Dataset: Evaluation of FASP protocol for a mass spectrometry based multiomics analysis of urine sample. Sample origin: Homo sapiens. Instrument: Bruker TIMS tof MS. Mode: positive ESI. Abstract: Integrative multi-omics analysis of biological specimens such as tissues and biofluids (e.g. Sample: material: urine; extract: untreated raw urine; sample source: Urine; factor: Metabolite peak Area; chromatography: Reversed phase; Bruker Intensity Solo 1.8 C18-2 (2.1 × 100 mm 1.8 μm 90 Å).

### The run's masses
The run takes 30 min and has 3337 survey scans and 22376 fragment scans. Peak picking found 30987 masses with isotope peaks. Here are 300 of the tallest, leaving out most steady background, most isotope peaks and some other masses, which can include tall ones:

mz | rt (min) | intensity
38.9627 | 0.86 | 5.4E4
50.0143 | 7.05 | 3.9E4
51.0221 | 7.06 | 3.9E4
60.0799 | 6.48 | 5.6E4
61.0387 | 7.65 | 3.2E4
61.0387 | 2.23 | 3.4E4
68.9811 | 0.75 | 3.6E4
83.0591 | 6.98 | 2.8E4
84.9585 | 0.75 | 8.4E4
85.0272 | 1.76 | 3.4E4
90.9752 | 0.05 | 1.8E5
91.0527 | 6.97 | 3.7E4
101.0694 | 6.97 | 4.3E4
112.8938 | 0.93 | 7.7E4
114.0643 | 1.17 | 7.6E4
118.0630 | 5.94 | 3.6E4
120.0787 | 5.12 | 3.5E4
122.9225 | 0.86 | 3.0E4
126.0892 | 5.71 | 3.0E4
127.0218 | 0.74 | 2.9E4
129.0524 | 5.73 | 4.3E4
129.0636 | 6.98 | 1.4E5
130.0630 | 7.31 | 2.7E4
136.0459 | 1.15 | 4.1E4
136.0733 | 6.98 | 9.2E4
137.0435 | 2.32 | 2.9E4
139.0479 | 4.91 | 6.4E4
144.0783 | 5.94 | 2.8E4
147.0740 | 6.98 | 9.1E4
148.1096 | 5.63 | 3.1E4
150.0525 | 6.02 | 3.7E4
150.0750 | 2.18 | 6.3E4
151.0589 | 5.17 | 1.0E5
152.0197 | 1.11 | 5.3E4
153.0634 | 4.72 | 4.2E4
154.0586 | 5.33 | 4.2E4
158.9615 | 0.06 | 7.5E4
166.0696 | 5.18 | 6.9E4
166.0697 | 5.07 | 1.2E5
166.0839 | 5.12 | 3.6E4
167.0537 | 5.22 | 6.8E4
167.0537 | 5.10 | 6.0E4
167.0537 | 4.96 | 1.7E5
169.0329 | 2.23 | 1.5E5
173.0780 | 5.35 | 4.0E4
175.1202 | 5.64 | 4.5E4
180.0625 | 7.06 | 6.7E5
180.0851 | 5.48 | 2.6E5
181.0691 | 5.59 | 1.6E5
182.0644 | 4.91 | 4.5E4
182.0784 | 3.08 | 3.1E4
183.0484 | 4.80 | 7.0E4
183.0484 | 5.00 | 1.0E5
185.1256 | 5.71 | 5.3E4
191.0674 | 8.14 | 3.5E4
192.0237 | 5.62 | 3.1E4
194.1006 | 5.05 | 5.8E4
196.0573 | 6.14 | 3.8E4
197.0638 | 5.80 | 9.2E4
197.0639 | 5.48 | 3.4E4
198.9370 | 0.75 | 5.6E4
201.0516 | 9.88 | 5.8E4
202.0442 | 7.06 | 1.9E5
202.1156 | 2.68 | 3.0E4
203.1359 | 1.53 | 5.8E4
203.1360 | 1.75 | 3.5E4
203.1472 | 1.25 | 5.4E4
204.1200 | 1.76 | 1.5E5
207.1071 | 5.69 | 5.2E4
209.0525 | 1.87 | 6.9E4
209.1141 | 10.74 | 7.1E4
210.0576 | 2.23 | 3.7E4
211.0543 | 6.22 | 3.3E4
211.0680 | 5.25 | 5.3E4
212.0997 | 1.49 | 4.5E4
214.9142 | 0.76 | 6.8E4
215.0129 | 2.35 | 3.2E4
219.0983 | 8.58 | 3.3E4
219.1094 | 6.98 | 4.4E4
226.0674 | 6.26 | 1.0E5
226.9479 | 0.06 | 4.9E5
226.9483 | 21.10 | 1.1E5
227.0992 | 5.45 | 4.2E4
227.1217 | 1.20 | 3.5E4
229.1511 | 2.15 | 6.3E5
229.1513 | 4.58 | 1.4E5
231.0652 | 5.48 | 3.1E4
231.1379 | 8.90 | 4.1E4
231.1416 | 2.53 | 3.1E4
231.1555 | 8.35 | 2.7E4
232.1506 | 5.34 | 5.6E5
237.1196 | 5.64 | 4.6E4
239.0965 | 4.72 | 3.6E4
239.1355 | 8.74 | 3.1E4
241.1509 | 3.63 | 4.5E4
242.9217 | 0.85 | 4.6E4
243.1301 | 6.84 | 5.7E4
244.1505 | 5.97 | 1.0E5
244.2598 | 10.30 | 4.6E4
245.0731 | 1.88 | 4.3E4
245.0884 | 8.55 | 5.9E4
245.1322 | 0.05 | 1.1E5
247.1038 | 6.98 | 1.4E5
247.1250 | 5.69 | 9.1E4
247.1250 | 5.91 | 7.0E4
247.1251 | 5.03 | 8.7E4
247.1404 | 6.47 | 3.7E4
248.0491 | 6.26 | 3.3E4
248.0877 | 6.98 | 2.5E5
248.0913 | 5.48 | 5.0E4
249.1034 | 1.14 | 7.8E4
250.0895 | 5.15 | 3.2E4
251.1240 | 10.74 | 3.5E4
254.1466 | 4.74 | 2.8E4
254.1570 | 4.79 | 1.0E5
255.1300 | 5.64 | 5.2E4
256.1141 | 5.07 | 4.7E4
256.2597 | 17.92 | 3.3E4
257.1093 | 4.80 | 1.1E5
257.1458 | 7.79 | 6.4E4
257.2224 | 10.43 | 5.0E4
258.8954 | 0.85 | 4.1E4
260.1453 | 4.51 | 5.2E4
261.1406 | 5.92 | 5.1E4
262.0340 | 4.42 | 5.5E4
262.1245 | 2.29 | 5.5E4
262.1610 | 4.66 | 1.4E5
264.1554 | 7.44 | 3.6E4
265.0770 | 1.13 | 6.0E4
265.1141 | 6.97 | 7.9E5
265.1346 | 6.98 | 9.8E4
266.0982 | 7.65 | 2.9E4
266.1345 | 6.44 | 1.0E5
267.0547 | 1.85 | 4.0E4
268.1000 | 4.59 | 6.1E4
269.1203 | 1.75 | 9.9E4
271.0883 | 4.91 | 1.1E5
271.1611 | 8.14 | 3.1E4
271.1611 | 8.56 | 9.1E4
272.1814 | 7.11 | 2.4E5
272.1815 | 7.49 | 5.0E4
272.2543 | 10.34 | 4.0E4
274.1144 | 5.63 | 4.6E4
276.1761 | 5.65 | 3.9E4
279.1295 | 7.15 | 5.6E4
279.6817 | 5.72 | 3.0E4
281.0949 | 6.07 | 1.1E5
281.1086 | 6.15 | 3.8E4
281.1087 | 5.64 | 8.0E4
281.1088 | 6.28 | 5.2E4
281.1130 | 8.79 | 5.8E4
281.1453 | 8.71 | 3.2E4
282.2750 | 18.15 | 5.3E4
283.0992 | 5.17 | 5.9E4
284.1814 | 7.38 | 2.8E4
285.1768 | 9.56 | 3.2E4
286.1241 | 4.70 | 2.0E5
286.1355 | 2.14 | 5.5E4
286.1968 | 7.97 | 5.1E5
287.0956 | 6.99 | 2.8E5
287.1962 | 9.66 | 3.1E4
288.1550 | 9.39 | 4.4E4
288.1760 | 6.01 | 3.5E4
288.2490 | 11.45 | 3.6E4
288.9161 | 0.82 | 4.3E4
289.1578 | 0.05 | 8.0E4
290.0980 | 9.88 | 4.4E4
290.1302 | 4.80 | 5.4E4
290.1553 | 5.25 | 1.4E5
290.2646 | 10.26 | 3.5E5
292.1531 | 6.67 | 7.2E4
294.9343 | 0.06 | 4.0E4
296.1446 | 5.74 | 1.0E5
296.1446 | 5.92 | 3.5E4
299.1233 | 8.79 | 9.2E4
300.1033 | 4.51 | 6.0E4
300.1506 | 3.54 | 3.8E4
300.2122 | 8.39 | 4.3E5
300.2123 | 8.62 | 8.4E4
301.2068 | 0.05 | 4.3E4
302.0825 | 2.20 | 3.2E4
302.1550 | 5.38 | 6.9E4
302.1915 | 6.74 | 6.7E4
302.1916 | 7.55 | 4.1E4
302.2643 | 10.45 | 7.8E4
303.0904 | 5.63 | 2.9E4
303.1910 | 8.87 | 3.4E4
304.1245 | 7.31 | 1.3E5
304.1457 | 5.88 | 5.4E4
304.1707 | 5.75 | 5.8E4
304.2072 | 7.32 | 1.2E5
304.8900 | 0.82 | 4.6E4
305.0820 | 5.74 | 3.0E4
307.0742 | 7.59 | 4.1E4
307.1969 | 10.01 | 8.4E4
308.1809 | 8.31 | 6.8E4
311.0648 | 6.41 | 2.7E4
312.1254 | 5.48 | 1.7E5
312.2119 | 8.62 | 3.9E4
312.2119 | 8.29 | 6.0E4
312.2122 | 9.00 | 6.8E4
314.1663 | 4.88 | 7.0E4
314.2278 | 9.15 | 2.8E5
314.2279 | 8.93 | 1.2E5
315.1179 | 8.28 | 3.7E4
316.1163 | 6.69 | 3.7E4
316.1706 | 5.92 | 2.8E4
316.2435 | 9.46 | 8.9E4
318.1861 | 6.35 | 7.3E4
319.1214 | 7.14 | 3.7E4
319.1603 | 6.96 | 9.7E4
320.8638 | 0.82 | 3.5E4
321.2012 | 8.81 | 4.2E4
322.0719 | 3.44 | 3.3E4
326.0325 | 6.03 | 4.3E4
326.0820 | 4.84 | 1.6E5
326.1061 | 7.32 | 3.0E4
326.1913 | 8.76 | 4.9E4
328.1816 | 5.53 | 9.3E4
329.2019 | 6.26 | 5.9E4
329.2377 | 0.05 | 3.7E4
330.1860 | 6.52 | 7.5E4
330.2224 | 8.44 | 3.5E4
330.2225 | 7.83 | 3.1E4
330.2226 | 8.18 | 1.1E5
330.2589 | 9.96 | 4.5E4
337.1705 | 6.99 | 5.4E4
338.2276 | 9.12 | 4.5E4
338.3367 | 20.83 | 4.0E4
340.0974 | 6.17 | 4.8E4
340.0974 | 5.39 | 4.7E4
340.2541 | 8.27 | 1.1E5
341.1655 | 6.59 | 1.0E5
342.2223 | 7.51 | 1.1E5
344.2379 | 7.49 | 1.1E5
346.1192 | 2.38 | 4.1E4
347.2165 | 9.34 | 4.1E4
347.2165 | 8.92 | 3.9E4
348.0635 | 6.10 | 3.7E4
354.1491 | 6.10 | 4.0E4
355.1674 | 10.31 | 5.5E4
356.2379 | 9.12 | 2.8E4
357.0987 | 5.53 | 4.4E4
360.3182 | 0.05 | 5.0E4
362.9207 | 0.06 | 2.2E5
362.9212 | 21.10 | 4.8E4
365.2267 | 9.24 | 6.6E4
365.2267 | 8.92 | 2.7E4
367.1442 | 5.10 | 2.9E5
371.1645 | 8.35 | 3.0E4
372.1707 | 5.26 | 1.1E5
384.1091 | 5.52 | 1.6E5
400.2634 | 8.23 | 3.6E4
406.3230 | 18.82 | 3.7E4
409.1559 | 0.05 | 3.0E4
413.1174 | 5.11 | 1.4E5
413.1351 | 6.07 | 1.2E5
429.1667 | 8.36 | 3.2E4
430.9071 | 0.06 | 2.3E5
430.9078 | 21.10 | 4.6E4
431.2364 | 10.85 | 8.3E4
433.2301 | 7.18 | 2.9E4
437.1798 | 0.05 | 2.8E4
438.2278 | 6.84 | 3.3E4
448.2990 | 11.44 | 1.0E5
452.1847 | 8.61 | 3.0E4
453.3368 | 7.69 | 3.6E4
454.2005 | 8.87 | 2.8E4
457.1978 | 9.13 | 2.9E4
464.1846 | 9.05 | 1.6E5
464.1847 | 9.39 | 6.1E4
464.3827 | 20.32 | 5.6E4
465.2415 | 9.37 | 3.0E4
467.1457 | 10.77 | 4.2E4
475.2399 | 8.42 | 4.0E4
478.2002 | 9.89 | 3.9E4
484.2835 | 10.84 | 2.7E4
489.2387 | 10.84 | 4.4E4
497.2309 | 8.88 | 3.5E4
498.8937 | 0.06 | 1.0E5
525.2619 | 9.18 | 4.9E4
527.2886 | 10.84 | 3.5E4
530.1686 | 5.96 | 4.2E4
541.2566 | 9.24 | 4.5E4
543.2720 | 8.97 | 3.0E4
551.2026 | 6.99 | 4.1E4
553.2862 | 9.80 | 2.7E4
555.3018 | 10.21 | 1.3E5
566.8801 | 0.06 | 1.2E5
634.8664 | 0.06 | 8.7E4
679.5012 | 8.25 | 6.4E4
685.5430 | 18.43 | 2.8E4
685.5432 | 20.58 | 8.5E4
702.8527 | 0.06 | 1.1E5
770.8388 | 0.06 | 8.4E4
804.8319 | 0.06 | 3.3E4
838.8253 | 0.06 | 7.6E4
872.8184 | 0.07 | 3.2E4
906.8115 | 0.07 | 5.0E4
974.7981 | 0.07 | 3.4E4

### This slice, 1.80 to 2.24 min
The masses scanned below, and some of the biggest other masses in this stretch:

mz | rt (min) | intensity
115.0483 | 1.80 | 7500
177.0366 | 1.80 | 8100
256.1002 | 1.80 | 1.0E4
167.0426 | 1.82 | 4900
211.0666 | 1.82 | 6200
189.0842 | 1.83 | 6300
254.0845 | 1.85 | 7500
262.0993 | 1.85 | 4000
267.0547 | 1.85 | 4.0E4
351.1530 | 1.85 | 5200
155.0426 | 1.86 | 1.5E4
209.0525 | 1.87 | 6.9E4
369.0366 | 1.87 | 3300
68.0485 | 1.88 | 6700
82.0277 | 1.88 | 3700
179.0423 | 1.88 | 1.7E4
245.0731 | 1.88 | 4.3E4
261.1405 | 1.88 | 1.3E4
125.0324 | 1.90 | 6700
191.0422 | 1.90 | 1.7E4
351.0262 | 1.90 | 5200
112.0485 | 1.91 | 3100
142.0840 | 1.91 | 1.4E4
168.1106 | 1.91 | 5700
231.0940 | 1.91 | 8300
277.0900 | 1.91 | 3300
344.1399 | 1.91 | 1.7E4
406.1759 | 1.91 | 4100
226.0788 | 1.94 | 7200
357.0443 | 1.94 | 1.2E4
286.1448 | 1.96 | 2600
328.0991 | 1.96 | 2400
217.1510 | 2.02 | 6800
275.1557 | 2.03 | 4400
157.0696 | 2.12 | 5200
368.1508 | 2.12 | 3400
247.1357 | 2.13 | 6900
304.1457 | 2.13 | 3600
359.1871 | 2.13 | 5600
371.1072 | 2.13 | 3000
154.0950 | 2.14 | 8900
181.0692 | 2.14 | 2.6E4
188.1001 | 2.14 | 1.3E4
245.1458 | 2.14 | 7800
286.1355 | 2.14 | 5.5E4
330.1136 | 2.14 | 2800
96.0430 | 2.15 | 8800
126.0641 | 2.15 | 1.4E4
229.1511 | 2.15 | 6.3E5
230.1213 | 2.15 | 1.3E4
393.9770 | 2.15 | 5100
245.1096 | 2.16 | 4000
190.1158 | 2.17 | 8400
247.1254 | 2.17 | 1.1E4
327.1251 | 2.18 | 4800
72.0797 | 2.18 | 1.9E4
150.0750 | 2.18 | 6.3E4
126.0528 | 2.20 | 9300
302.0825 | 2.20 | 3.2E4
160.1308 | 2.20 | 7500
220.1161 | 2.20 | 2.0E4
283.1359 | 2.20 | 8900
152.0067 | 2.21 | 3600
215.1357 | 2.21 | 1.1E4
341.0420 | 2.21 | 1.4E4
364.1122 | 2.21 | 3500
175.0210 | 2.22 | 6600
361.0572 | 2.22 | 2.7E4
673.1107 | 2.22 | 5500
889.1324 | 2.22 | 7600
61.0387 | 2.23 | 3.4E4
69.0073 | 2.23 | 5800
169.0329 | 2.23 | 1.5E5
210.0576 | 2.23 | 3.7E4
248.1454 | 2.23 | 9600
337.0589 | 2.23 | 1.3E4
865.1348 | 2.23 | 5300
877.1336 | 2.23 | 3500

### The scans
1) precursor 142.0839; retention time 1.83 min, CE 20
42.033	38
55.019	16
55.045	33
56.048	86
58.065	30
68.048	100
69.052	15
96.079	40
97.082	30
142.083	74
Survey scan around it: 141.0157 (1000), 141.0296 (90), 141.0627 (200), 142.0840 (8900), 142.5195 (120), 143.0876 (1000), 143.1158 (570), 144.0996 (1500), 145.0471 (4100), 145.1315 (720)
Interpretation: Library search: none. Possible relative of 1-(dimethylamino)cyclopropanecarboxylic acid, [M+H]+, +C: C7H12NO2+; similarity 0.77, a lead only. Candidate ion formulas, none certain: C7H12NO2+, score 0.66. The first would be C7H11NO2 as [M+H]+. Under C7H12NO2+: peaks explained: 96.079 C6H10N+, 68.048 C4H6N+, 58.065 C3H8N+, 56.048 C3H6N+, 55.019 C3H3O+, 42.033 C2H4N+. Neutral losses: CH2O2 to 96.079.

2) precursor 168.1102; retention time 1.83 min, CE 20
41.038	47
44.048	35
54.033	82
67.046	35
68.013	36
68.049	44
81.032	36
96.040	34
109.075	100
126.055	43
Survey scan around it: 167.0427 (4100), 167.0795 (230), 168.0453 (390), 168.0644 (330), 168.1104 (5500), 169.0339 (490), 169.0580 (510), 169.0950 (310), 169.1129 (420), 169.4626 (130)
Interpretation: Tentative composition C8H14N3O+. A better scan would help confirm this.
Candidates for C8H13N3O [M+H]+, with the chance of each:
  N-[2-(1-methylimidazol-4-yl)ethyl]acetamide, CC(=O)NCCc1cn(C)cn1 0.08
  N-[2-(5-methyl-1H-imidazol-4-yl)ethyl]acetamide, CC(=O)NCCc1nc[nH]c1C 0.04
  not listed 0.88
Peaks:
  m/z 41.038 C3H5+ loss of C5H9N3O
  m/z 44.048 C2H6N+ loss of C6H8N2O
  m/z 54.033 C3H4N+ loss of C5H10N2O
  m/z 68.013 C3H2NO+ loss of C5H12N2
  m/z 68.049 C4H6N+ loss of C4H8N2O
  m/z 109.075 C6H9N2+ loss of C2H5NO

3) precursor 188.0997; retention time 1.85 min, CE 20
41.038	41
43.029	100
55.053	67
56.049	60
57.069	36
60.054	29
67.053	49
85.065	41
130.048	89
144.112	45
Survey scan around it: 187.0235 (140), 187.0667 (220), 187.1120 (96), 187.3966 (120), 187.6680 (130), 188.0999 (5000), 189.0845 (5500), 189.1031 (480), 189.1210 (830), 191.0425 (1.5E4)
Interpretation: Likely formula C7H13N3O3 ([M+H]+, ion C7H14N3O3+).
Candidates for C7H13N3O3 [M+H]+, with the chance of each:
  6-(diaminomethylideneamino)-2-oxohexanoic acid, NC(N)=NCCCCC(=O)C(=O)O 0.22
  5-guanidino-3-methyl-2-oxopentanoic acid, CC(CCNC(=N)N)C(=O)C(=O)O 0.14
  not listed 0.64
Peaks:
  m/z 41.038 C3H5+ loss of C4H9N3O3
  m/z 55.053 C4H7+ loss of C3H7N3O3
  m/z 56.049 C3H6N+ loss of C4H8N2O3
  m/z 57.069 C4H9+ loss of C3H5N3O3
  m/z 67.053 C5H7+ loss of C2H7N3O3
  m/z 85.065 C5H9O+ loss of C2H5N3O2
  m/z 130.048 C5H8NO3+ loss of C2H6N2
  m/z 144.112 C6H14N3O+ loss of CO2

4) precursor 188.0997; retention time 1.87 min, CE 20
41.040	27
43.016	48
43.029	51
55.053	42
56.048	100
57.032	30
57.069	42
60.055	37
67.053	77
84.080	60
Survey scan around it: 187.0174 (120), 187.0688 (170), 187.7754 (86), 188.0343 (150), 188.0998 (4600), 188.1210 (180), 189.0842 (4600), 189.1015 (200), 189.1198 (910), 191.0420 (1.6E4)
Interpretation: Likely formula C7H13N3O3 ([M+H]+, ion C7H14N3O3+).
Candidates for C7H13N3O3 [M+H]+, with the chance of each:
  6-(diaminomethylideneamino)-2-oxohexanoic acid, NC(N)=NCCCCC(=O)C(=O)O 0.22
  5-guanidino-3-methyl-2-oxopentanoic acid, CC(CCNC(=N)N)C(=O)C(=O)O 0.14
  not listed 0.64
Peaks:
  m/z 41.040 C3H5+ loss of C4H9N3O3
  m/z 43.016 C2H3O+ loss of C5H11N3O2
  m/z 55.053 C4H7+ loss of C3H7N3O3
  m/z 56.048 C3H6N+ loss of C4H8N2O3
  m/z 57.069 C4H9+ loss of C3H5N3O3
  m/z 67.053 C5H7+ loss of C2H7N3O3
  m/z 84.080 C5H10N+ loss of C2H4N2O3

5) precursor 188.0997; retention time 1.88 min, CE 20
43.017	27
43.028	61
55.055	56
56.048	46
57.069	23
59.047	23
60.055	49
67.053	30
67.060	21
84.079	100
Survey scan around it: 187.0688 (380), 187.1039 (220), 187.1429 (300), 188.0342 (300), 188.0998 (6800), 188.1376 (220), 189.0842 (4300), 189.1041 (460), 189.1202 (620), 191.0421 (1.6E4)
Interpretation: Likely formula C7H13N3O3 ([M+H]+, ion C7H14N3O3+).
Candidates for C7H13N3O3 [M+H]+, with the chance of each:
  6-(diaminomethylideneamino)-2-oxohexanoic acid, NC(N)=NCCCCC(=O)C(=O)O 0.21
  5-guanidino-3-methyl-2-oxopentanoic acid, CC(CCNC(=N)N)C(=O)C(=O)O 0.14
  not listed 0.65
Peaks:
  m/z 43.017 C2H3O+ loss of C5H11N3O2
  m/z 55.055 C4H7+ loss of C3H7N3O3
  m/z 56.048 C3H6N+ loss of C4H8N2O3
  m/z 57.069 C4H9+ loss of C3H5N3O3
  m/z 67.053 C5H7+ loss of C2H7N3O3
  m/z 84.079 C5H10N+ loss of C2H4N2O3

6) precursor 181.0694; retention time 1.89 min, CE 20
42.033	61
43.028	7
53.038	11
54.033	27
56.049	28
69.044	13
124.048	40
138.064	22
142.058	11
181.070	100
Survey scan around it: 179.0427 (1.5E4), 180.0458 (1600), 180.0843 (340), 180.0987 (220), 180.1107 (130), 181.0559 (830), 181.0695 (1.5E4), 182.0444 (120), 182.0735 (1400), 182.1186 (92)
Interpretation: Likely formula C7H8N4O2 ([M+H]+, ion C7H9N4O2+).
Candidates for C7H8N4O2 [M+H]+, with the chance of each:
  1,8-dimethyl-3,7-dihydropurine-2,6-dione, Cc1nc2[nH]c(=O)n(C)c(=O)c2[nH]1 0.16
  3,6-dimethyl-7,9-dihydropurine-2,8-dione, Cc1nc(=O)n(C)c2[nH]c(=O)[nH]c12 0.13
  Paraxanthine, Cn1c(O)nc2ncn(C)c2c1=O 0.12
  1,7-dimethyl-9H-purine-6,8-dione, Cn1cnc2[nH]c(=O)n(C)c2c1=O 0.06
  not listed 0.53
Peaks:
  m/z 42.033 C2H4N+ loss of C5H5N3O2
  m/z 53.038 C4H5+ loss of C3H4N4O2
  m/z 54.033 C3H4N+ loss of C4H5N3O2
  m/z 56.049 C3H6N+ loss of C4H3N3O2
  m/z 69.044 C3H5N2+ loss of C4H4N2O2
  m/z 124.048 C5H6N3O+ loss of C2H3NO
  m/z 138.064 C6H8N3O+ loss of HNCO
  m/z 181.070 C7H9N4O2+ precursor

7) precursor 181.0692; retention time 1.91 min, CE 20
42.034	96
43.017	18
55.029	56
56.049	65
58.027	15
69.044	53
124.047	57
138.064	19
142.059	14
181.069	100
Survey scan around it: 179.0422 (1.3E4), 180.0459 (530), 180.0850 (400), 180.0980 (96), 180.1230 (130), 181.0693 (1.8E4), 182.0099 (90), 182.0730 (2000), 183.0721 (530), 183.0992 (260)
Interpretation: Likely formula C7H8N4O2 ([M+H]+, ion C7H9N4O2+).
Candidates for C7H8N4O2 [M+H]+, with the chance of each:
  1,8-dimethyl-3,7-dihydropurine-2,6-dione, Cc1nc2[nH]c(=O)n(C)c(=O)c2[nH]1 0.16
  3,6-dimethyl-7,9-dihydropurine-2,8-dione, Cc1nc(=O)n(C)c2[nH]c(=O)[nH]c12 0.13
  Paraxanthine, Cn1c(O)nc2ncn(C)c2c1=O 0.12
  1,7-dimethyl-9H-purine-6,8-dione, Cn1cnc2[nH]c(=O)n(C)c2c1=O 0.06
  not listed 0.53
Peaks:
  m/z 42.034 C2H4N+ loss of C5H5N3O2
  m/z 43.017 C2H3O+ loss of C5H6N4O
  m/z 55.029 C2H3N2+ loss of C5H6N2O2
  m/z 56.049 C3H6N+ loss of C4H3N3O2
  m/z 69.044 C3H5N2+ loss of C4H4N2O2
  m/z 138.064 C6H8N3O+ loss of HNCO
  m/z 142.059 C5H8N3O2+ loss of C2HN
  m/z 181.069 C7H9N4O2+ precursor

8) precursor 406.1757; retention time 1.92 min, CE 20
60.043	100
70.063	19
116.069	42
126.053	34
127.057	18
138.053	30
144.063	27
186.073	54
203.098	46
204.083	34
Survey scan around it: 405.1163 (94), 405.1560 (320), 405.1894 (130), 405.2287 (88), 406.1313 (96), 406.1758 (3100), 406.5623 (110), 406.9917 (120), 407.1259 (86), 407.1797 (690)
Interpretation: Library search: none. No confident formula. Neutral losses: C8H13NO5 to 203.098. By mass alone: 116.069 C5H10NO2+, 70.063 C4H8N+, 60.043 C2H6NO+. Often a marker: 70.063 (proline immonium); isomers are possible.

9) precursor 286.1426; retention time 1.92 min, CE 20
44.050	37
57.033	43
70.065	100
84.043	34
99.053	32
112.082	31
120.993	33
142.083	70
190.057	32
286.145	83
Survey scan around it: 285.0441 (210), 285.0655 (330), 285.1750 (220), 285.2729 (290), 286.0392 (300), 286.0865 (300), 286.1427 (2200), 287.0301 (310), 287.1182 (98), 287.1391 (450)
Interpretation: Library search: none. No confident formula. By mass alone: 70.065 C4H8N+, 57.033 C3H5O+, 44.050 C2H6N+. Often a marker: 70.065 (proline immonium); isomers are possible.

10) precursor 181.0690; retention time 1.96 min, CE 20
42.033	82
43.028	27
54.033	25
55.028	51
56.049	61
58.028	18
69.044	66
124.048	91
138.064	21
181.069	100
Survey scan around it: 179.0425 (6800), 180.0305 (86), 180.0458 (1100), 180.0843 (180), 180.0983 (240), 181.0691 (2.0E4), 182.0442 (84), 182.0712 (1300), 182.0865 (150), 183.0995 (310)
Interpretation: Likely formula C7H8N4O2 ([M+H]+, ion C7H9N4O2+).
Candidates for C7H8N4O2 [M+H]+, with the chance of each:
  1,8-dimethyl-3,7-dihydropurine-2,6-dione, Cc1nc2[nH]c(=O)n(C)c(=O)c2[nH]1 0.16
  3,6-dimethyl-7,9-dihydropurine-2,8-dione, Cc1nc(=O)n(C)c2[nH]c(=O)[nH]c12 0.13
  Paraxanthine, Cn1c(O)nc2ncn(C)c2c1=O 0.12
  1,7-dimethyl-9H-purine-6,8-dione, Cn1cnc2[nH]c(=O)n(C)c2c1=O 0.06
  not listed 0.53
Peaks:
  m/z 42.033 C2H4N+ loss of C5H5N3O2
  m/z 54.033 C3H4N+ loss of C4H5N3O2
  m/z 55.028 C2H3N2+ loss of C5H6N2O2
  m/z 56.049 C3H6N+ loss of C4H3N3O2
  m/z 58.028 C2H4NO+ loss of C5H5N3O
  m/z 69.044 C3H5N2+ loss of C4H4N2O2
  m/z 138.064 C6H8N3O+ loss of HNCO
  m/z 181.069 C7H9N4O2+ precursor

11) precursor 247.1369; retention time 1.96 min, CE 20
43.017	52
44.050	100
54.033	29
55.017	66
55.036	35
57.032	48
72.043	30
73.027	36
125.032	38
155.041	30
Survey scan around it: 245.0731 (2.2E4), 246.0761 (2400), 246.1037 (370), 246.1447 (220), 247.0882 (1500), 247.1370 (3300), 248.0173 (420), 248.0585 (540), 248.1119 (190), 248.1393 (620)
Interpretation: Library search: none. No confident formula. By mass alone: 73.027 C3H5O2+, 72.043 C3H6NO+, 57.032 C3H5O+, 55.017 C3H3O+, 54.033 C3H4N+, 44.050 C2H6N+, 43.017 C2H3O+.

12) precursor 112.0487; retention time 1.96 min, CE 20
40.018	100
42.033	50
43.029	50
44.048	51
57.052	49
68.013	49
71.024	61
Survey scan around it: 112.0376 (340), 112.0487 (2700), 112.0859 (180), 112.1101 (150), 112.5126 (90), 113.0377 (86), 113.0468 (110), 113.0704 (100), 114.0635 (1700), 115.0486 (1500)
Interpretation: Composition C4H6N3O+; not identified further. Class: Diazines. A better scan would help confirm this.
Peaks:
  m/z 40.018 C2H2N+ loss of C2H4N2O
  m/z 42.033 C2H4N+ loss of C2H2N2O
  m/z 44.048 C2H6N+ loss of C2N2O
  m/z 68.013 C3H2NO+ loss of CH4N2
  m/z 71.024 C2H3N2O+ loss of C2H3N

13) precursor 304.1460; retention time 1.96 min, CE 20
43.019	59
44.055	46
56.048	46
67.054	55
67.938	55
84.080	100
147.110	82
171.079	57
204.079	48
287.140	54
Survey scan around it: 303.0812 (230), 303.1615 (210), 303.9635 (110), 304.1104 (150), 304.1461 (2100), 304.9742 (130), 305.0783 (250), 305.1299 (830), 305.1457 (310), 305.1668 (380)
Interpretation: Tentative composition C12H22N3O6+. A better scan would help confirm this.

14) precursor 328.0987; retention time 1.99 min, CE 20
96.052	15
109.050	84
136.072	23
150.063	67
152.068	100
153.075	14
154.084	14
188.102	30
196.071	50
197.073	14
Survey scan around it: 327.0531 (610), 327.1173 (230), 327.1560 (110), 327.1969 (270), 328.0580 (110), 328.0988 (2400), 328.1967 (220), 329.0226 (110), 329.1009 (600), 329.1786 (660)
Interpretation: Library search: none. No confident formula. Neutral losses: C6H8O6 to 152.068.

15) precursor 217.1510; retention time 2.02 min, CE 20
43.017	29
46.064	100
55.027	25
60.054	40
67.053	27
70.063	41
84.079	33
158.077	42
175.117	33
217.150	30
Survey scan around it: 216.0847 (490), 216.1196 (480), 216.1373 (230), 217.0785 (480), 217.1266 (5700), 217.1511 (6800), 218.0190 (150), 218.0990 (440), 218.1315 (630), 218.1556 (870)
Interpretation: Tentative composition C10H21N2O3+. A better scan would help confirm this. The spectrum may be mixed.
Peaks:
  m/z 43.017 C2H3O+ loss of C8H18N2O2
  m/z 46.064 C2H8N+ loss of C8H13NO3
  m/z 55.027 C2H3N2+ loss of C8H18O3
  m/z 67.053 C5H7+ loss of C5H14N2O3
  m/z 84.079 C5H10N+ loss of C5H11NO3

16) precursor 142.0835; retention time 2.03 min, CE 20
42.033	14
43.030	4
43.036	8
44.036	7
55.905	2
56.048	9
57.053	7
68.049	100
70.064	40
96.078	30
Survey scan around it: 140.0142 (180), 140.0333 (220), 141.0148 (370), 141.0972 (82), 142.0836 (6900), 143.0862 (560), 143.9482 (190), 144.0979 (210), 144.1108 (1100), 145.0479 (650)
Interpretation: Composition C7H12NO2+; not identified further. Possibly formed in the source.
Peaks:
  m/z 42.033 C2H4N+ loss of C5H8O2
  m/z 56.048 C3H6N+ loss of C4H6O2
  m/z 68.049 C4H6N+ loss of C3H6O2
  m/z 70.064 C4H8N+ loss of C3H4O2

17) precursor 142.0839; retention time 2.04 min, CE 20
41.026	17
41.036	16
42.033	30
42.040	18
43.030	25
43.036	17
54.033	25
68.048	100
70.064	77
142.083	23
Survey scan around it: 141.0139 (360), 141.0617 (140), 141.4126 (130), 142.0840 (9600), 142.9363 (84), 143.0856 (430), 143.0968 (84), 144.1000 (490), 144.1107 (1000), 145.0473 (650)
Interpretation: Composition C7H12NO2+; not identified further. Possibly formed in the source.
Peaks:
  m/z 42.033 C2H4N+ loss of C5H8O2
  m/z 54.033 C3H4N+ loss of C4H8O2
  m/z 68.048 C4H6N+ loss of C3H6O2
  m/z 70.064 C4H8N+ loss of C3H4O2

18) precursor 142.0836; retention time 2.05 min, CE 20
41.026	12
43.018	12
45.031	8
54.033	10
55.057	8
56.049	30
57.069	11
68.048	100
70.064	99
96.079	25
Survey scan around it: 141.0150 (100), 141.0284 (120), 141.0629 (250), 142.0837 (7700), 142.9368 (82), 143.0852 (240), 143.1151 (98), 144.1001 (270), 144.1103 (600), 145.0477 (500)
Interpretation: Composition C7H12NO2+; not identified further. Possibly formed in the source.
Peaks:
  m/z 43.018 C2H3O+ loss of C5H9NO
  m/z 45.031 C2H5O+ loss of C5H7NO
  m/z 54.033 C3H4N+ loss of C4H8O2
  m/z 56.049 C3H6N+ loss of C4H6O2
  m/z 57.069 C4H9+ loss of C3H3NO2
  m/z 68.048 C4H6N+ loss of C3H6O2
  m/z 70.064 C4H8N+ loss of C3H4O2
  m/z 96.079 C6H10N+ loss of CH2O2

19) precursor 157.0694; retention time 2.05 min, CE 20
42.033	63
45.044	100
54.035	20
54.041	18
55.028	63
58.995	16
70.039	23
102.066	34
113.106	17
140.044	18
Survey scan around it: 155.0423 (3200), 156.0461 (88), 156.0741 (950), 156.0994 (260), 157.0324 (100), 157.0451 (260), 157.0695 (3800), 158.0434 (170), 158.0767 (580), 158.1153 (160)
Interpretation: Precursor ion composition C5H9N4O2+; no structure assigned.
Peaks:
  m/z 42.033 C2H4N+ loss of C3H5N3O2
  m/z 54.035 C3H4N+ loss of C2H5N3O2
  m/z 55.028 C2H3N2+ loss of C3H6N2O2
  m/z 102.066 C3H8N3O+ loss of C2HNO
  m/z 140.044 C5H6N3O2+ loss of NH3

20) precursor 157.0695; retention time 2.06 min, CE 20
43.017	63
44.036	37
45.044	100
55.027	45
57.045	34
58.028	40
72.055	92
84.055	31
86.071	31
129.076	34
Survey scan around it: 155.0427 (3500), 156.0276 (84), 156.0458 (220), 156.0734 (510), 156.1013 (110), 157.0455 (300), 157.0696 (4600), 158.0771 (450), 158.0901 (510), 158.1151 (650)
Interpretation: Tentative composition C5H9N4O2+. Possibly formed in the source.
Peaks:
  m/z 43.017 C2H3O+ loss of C3H6N4O
  m/z 55.027 C2H3N2+ loss of C3H6N2O2
  m/z 57.045 C2H5N2+ loss of C3H4N2O2
  m/z 58.028 C2H4NO+ loss of C3H5N3O
  m/z 84.055 C3H6N3+ loss of C2H3NO2
  m/z 86.071 C3H8N3+ loss of C2HNO2
  m/z 129.076 C4H9N4O+ loss of CO

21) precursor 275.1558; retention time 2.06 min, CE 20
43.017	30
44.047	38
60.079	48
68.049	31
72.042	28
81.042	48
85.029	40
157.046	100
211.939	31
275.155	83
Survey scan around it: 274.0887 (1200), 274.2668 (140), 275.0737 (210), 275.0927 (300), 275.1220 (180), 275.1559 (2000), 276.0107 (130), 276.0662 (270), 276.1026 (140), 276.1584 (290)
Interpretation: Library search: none. No confident formula. By mass alone: 85.029 C4H5O2+, 72.042 C3H6NO+, 60.079 C3H10N+, 44.047 C2H6N+, 43.017 C2H3O+. Often a marker: 85.029 (the acylcarnitine marker); isomers are possible.

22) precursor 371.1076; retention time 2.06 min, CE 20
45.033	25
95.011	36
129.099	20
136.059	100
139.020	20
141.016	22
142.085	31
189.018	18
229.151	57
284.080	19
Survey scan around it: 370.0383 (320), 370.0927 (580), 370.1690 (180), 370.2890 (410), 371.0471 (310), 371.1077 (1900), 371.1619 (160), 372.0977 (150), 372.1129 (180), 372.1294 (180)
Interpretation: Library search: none. No confident formula. By mass alone: 45.033 C2H5O+.

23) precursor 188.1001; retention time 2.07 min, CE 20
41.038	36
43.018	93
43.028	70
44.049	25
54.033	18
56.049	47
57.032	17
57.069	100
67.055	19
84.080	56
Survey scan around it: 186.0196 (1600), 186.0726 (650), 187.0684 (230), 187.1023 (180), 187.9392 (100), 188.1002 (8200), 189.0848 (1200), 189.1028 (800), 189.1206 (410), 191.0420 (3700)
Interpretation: Likely formula C7H13N3O3 ([M+H]+, ion C7H14N3O3+).
Candidates for C7H13N3O3 [M+H]+, with the chance of each:
  6-(diaminomethylideneamino)-2-oxohexanoic acid, NC(N)=NCCCCC(=O)C(=O)O 0.22
  5-guanidino-3-methyl-2-oxopentanoic acid, CC(CCNC(=N)N)C(=O)C(=O)O 0.14
  not listed 0.64
Peaks:
  m/z 41.038 C3H5+ loss of C4H9N3O3
  m/z 43.018 C2H3O+ loss of C5H11N3O2
  m/z 44.049 C2H6N+ loss of C5H8N2O3
  m/z 54.033 C3H4N+ loss of C4H10N2O3
  m/z 56.049 C3H6N+ loss of C4H8N2O3
  m/z 57.069 C4H9+ loss of C3H5N3O3
  m/z 67.055 C5H7+ loss of C2H7N3O3
  m/z 84.080 C5H10N+ loss of C2H4N2O3

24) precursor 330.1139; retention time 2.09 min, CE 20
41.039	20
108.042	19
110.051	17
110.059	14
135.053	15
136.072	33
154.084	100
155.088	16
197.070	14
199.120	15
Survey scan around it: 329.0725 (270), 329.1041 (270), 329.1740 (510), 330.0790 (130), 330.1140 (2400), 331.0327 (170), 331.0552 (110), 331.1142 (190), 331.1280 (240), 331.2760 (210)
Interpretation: Tentative composition C12H21NNaO8+. Another ion of the same compound would help confirm this.
Peaks:
  m/z 41.039 C3H5+
  m/z 136.072 C6H11NNaO+ loss of C6H10O7
  m/z 154.084 C6H13NNaO2+ loss of C6H8O6

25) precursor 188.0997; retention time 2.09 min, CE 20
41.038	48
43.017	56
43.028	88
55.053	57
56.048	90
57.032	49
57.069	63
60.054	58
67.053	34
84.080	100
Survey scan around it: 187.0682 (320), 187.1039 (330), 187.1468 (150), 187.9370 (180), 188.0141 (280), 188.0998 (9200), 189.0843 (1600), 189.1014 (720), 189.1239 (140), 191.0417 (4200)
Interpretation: Likely formula C7H13N3O3 ([M+H]+, ion C7H14N3O3+).
Candidates for C7H13N3O3 [M+H]+, with the chance of each:
  6-(diaminomethylideneamino)-2-oxohexanoic acid, NC(N)=NCCCCC(=O)C(=O)O 0.22
  5-guanidino-3-methyl-2-oxopentanoic acid, CC(CCNC(=N)N)C(=O)C(=O)O 0.14
  not listed 0.64
Peaks:
  m/z 41.038 C3H5+ loss of C4H9N3O3
  m/z 43.017 C2H3O+ loss of C5H11N3O2
  m/z 55.053 C4H7+ loss of C3H7N3O3
  m/z 56.048 C3H6N+ loss of C4H8N2O3
  m/z 57.032 C3H5O+ loss of C4H9N3O2
  m/z 57.069 C4H9+ loss of C3H5N3O3
  m/z 67.053 C5H7+ loss of C2H7N3O3
  m/z 84.080 C5H10N+ loss of C2H4N2O3

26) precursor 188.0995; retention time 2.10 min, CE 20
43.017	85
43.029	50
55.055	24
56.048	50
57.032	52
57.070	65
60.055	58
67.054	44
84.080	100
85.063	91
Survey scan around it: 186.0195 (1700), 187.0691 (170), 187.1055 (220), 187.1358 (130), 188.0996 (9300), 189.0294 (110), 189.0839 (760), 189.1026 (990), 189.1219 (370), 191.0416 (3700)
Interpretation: Likely formula C7H13N3O3 ([M+H]+, ion C7H14N3O3+).
Candidates for C7H13N3O3 [M+H]+, with the chance of each:
  6-(diaminomethylideneamino)-2-oxohexanoic acid, NC(N)=NCCCCC(=O)C(=O)O 0.22
  5-guanidino-3-methyl-2-oxopentanoic acid, CC(CCNC(=N)N)C(=O)C(=O)O 0.14
  not listed 0.64
Peaks:
  m/z 43.017 C2H3O+ loss of C5H11N3O2
  m/z 55.055 C4H7+ loss of C3H7N3O3
  m/z 56.048 C3H6N+ loss of C4H8N2O3
  m/z 57.032 C3H5O+ loss of C4H9N3O2
  m/z 57.070 C4H9+ loss of C3H5N3O3
  m/z 67.054 C5H7+ loss of C2H7N3O3
  m/z 84.080 C5H10N+ loss of C2H4N2O3

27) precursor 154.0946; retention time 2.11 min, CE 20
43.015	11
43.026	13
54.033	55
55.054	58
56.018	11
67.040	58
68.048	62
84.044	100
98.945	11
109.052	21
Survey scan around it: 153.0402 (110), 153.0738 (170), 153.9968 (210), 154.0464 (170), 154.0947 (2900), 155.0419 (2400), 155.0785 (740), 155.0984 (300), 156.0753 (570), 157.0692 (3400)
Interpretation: Tentative composition C7H12N3O+. A better scan would help confirm this.
Peaks:
  m/z 54.033 C3H4N+ loss of C4H8N2O
  m/z 55.054 C4H7+ loss of C3H5N3O
  m/z 68.048 C4H6N+ loss of C3H6N2O
  m/z 84.044 C4H6NO+ loss of C3H6N2

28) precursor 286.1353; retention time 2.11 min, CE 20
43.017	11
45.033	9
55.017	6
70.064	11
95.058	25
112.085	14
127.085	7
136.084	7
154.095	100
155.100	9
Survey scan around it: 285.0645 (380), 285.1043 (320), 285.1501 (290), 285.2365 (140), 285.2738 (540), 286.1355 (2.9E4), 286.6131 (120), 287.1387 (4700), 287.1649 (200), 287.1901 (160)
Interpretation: Likely formula C12H19N3O5 ([M+H]+, ion C12H20N3O5+).
Candidates for C12H19N3O5 [M+H]+, with the chance of each:
  CC(=O)NCCc1cn(C2OC(CO)C(O)C2O)cn1 (in silico) 0.17
  not listed 0.83
Peaks:
  m/z 43.017 C2H3O+
  m/z 45.033 C2H5O+
  m/z 55.017 C3H3O+
  m/z 70.064 C4H8N+
  m/z 95.058 C5H7N2+ loss of C7H13NO5
  m/z 112.085 C5H10N3+ loss of C7H10O5
  m/z 127.085 C6H11N2O+ loss of C6H9NO4
  m/z 136.084 C7H10N3+ loss of C5H10O5
  m/z 154.095 C7H12N3O+ loss of C5H8O4

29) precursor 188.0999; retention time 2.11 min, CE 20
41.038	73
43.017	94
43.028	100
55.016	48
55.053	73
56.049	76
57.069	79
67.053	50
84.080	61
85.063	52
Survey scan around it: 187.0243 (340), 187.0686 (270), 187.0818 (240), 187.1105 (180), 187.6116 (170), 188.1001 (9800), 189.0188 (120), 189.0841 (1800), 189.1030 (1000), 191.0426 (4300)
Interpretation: Likely formula C7H13N3O3 ([M+H]+, ion C7H14N3O3+).
Candidates for C7H13N3O3 [M+H]+, with the chance of each:
  6-(diaminomethylideneamino)-2-oxohexanoic acid, NC(N)=NCCCCC(=O)C(=O)O 0.22
  5-guanidino-3-methyl-2-oxopentanoic acid, CC(CCNC(=N)N)C(=O)C(=O)O 0.14
  not listed 0.64
Peaks:
  m/z 41.038 C3H5+ loss of C4H9N3O3
  m/z 43.017 C2H3O+ loss of C5H11N3O2
  m/z 55.053 C4H7+ loss of C3H7N3O3
  m/z 56.049 C3H6N+ loss of C4H8N2O3
  m/z 57.069 C4H9+ loss of C3H5N3O3
  m/z 67.053 C5H7+ loss of C2H7N3O3
  m/z 84.080 C5H10N+ loss of C2H4N2O3

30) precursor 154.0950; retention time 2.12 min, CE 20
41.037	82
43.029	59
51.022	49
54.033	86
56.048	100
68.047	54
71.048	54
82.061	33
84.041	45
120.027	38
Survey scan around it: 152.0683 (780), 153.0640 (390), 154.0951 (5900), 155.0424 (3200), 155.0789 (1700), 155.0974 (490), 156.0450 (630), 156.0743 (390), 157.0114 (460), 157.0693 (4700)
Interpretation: Elutes with scan 28, which has this ion among its fragments, so it may be a piece broken off in the ion source. From this scan alone: Tentative composition C7H12N3O+. A better scan would help confirm this.
Peaks:
  m/z 41.037 C3H5+ loss of C4H7N3O
  m/z 51.022 C4H3+ loss of C3H9N3O
  m/z 54.033 C3H4N+ loss of C4H8N2O
  m/z 56.048 C3H6N+ loss of C4H6N2O
  m/z 68.047 C4H6N+ loss of C3H6N2O
  m/z 71.048 C4H7O+ loss of C3H5N3

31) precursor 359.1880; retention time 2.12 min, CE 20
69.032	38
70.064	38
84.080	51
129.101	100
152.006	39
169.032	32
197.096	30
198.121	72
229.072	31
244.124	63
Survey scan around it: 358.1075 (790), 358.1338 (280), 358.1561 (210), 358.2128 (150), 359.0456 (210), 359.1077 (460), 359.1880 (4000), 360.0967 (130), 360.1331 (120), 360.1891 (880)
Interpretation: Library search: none. No confident formula. By mass alone: 84.080 C5H10N+, 70.064 C4H8N+. Often a marker: 84.080 (lysine or pipecolate immonium), 70.064 (proline immonium); isomers are possible.

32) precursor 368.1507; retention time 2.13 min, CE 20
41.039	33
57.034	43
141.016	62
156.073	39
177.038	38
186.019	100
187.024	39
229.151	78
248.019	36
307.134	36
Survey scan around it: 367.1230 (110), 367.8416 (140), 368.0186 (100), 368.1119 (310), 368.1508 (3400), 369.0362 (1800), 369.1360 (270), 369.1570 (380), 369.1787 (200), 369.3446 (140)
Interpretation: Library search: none. No confident formula. By mass alone: 57.034 C3H5O+, 41.039 C3H5+.

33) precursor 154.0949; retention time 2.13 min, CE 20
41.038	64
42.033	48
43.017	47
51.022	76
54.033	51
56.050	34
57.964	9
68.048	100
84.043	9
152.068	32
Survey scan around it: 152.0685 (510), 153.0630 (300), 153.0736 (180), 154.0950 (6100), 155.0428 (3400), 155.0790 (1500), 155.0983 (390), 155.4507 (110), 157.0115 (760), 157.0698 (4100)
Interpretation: Elutes with scan 28, which has this ion among its fragments, so it may be a piece formed before the scan. Going by this scan only: Tentative composition C7H12N3O+. A better scan would help confirm this.
Peaks:
  m/z 41.038 C3H5+ loss of C4H7N3O
  m/z 42.033 C2H4N+ loss of C5H8N2O
  m/z 43.017 C2H3O+ loss of C5H9N3
  m/z 51.022 C4H3+ loss of C3H9N3O
  m/z 54.033 C3H4N+ loss of C4H8N2O
  m/z 56.050 C3H6N+ loss of C4H6N2O
  m/z 68.048 C4H6N+ loss of C3H6N2O
  m/z 84.043 C4H6NO+ loss of C3H6N2

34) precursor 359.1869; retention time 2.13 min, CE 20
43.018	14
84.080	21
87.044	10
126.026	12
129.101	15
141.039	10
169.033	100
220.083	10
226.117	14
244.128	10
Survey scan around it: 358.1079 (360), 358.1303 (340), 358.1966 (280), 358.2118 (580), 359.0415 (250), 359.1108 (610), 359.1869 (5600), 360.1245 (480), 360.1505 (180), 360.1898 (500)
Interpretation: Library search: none. No confident formula. By mass alone: 87.044 C4H7O2+, 84.080 C5H10N+, 43.018 C2H3O+. Often a marker: 84.080 (lysine or pipecolate immonium); isomers are possible.

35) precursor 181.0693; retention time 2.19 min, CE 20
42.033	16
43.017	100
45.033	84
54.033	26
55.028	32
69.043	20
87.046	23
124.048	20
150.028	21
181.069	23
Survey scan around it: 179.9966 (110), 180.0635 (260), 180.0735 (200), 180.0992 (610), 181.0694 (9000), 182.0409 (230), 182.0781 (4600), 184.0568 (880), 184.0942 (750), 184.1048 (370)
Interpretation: Likely formula C7H8N4O2 ([M+H]+, ion C7H9N4O2+).
Candidates for C7H8N4O2 [M+H]+, with the chance of each:
  1,8-dimethyl-3,7-dihydropurine-2,6-dione, Cc1nc2[nH]c(=O)n(C)c(=O)c2[nH]1 0.06
  Paraxanthine, Cn1c(O)nc2ncn(C)c2c1=O 0.05
  Theophylline, Cn1c(=O)c2[nH]cnc2n(C)c1=O 0.04
  1,9-dimethyl-3H-purine-2,6-dione, Cn1c(=O)[nH]c2c(ncn2C)c1=O 0.04
  not listed 0.81
Peaks:
  m/z 42.033 C2H4N+ loss of C5H5N3O2
  m/z 43.017 C2H3O+ loss of C5H6N4O
  m/z 45.033 C2H5O+ loss of C5H4N4O
  m/z 54.033 C3H4N+ loss of C4H5N3O2
  m/z 55.028 C2H3N2+ loss of C5H6N2O2
  m/z 69.043 C3H5N2+ loss of C4H4N2O2
  m/z 124.048 C5H6N3O+ loss of C2H3NO
  m/z 150.028 C6H4N3O2+ loss of CH5N
  m/z 181.069 C7H9N4O2+ precursor

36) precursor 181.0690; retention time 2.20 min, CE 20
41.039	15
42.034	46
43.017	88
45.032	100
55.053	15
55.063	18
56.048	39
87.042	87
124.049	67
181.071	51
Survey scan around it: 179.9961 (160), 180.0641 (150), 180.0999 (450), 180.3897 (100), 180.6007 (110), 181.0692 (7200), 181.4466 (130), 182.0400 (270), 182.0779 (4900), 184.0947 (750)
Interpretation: Likely formula C7H8N4O2 ([M+H]+, ion C7H9N4O2+).
Candidates for C7H8N4O2 [M+H]+, with the chance of each:
  1,8-dimethyl-3,7-dihydropurine-2,6-dione, Cc1nc2[nH]c(=O)n(C)c(=O)c2[nH]1 0.06
  Paraxanthine, Cn1c(O)nc2ncn(C)c2c1=O 0.05
  Theophylline, Cn1c(=O)c2[nH]cnc2n(C)c1=O 0.04
  1,9-dimethyl-3H-purine-2,6-dione, Cn1c(=O)[nH]c2c(ncn2C)c1=O 0.04
  not listed 0.81
Peaks:
  m/z 41.039 C3H5+ loss of C4H4N4O2
  m/z 42.034 C2H4N+ loss of C5H5N3O2
  m/z 43.017 C2H3O+ loss of C5H6N4O
  m/z 45.032 C2H5O+ loss of C5H4N4O
  m/z 55.053 C4H7+ loss of C3H2N4O2
  m/z 56.048 C3H6N+ loss of C4H3N3O2
  m/z 124.049 C5H6N3O+ loss of C2H3NO
  m/z 181.071 C7H9N4O2+ precursor

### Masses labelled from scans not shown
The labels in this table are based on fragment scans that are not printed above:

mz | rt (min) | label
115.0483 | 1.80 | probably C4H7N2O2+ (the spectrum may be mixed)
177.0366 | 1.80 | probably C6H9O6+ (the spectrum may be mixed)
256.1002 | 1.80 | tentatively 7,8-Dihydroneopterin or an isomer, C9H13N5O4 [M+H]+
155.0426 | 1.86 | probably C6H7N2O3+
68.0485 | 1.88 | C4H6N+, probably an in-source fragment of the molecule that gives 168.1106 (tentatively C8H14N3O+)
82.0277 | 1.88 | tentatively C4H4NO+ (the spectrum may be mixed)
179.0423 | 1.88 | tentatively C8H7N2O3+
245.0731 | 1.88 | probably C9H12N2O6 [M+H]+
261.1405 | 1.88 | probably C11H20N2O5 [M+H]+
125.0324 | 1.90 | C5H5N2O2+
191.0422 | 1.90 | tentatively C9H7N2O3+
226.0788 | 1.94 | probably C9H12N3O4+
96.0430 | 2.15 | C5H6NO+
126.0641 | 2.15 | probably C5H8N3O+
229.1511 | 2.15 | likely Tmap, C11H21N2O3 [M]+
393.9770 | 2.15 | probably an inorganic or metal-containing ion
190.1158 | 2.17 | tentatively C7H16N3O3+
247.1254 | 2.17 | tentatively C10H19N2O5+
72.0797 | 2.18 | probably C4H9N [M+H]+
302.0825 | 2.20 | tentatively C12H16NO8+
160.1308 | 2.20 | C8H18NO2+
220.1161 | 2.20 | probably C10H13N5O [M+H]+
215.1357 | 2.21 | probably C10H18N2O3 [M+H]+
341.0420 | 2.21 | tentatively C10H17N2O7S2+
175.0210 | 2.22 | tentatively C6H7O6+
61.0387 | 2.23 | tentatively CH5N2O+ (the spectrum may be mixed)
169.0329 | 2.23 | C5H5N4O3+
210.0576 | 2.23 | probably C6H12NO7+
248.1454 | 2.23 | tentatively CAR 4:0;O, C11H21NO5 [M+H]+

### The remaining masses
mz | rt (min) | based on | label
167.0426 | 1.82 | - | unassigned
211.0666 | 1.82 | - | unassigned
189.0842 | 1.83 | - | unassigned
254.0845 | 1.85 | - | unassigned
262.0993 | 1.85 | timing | probably [M+NH4]+ of the molecule that gives 245.0731 (C9H12N2O6)
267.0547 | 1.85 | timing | probably [M+Na]+ of the molecule that gives 245.0731 (C9H12N2O6)
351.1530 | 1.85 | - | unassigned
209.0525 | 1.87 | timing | probably [M+H-2H2O]+ of the molecule that gives 245.0731 (C9H12N2O6)
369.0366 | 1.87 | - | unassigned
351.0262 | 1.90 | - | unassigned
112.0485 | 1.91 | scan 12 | probably C4H6N3O+
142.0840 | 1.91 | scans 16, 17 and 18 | C7H12NO2+
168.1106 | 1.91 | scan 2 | tentatively C8H14N3O+
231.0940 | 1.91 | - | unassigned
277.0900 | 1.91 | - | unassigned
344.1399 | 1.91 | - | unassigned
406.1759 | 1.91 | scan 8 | unassigned
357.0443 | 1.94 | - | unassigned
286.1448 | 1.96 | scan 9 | unassigned
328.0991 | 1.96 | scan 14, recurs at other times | unassigned (perhaps background, or a peak's tail)
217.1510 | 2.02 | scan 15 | tentatively C10H21N2O3+ (the spectrum may be mixed)
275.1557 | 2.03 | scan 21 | unassigned
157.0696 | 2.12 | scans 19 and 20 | C5H9N4O2+
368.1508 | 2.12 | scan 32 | unassigned
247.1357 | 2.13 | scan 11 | unassigned
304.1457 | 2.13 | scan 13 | tentatively C12H22N3O6+
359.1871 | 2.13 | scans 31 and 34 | unassigned
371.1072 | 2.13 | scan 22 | unassigned
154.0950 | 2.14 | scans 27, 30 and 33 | tentatively C7H12N3O+
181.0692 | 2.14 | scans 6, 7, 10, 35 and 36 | probably C7H8N4O2 [M+H]+
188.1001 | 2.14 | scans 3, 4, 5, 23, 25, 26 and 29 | probably C7H13N3O3 [M+H]+
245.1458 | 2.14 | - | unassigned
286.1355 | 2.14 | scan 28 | probably C12H19N3O5 [M+H]+
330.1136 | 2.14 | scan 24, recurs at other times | tentatively C12H21NNaO8+ (perhaps background, or a peak's tail)
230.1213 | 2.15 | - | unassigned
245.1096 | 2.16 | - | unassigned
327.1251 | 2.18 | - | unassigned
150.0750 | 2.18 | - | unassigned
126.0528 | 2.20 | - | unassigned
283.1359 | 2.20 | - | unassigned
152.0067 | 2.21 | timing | probably [M+H-NH3]+ of the molecule that gives 169.0329 (C5H4N4O3)
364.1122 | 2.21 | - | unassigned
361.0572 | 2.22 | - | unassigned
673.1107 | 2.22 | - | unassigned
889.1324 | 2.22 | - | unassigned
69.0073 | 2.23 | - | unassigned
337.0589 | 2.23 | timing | probably [2M+H]+ of the molecule that gives 169.0329 (C5H4N4O3)
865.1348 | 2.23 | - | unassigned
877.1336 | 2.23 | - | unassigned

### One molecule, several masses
- At 1.88 min, 4 masses probably come from one molecule, C9H12N2O6: 245.0731 [M+H]+, 267.0547 [M+Na]+, 262.0993 [M+NH4]+ and 209.0525 [M+H-2H2O]+.
- At 2.23 min, 3 masses probably come from one molecule, C5H4N4O3: 169.0329 [M+H]+, 337.0589 [2M+H]+ and 152.0067 [M+H-NH3]+.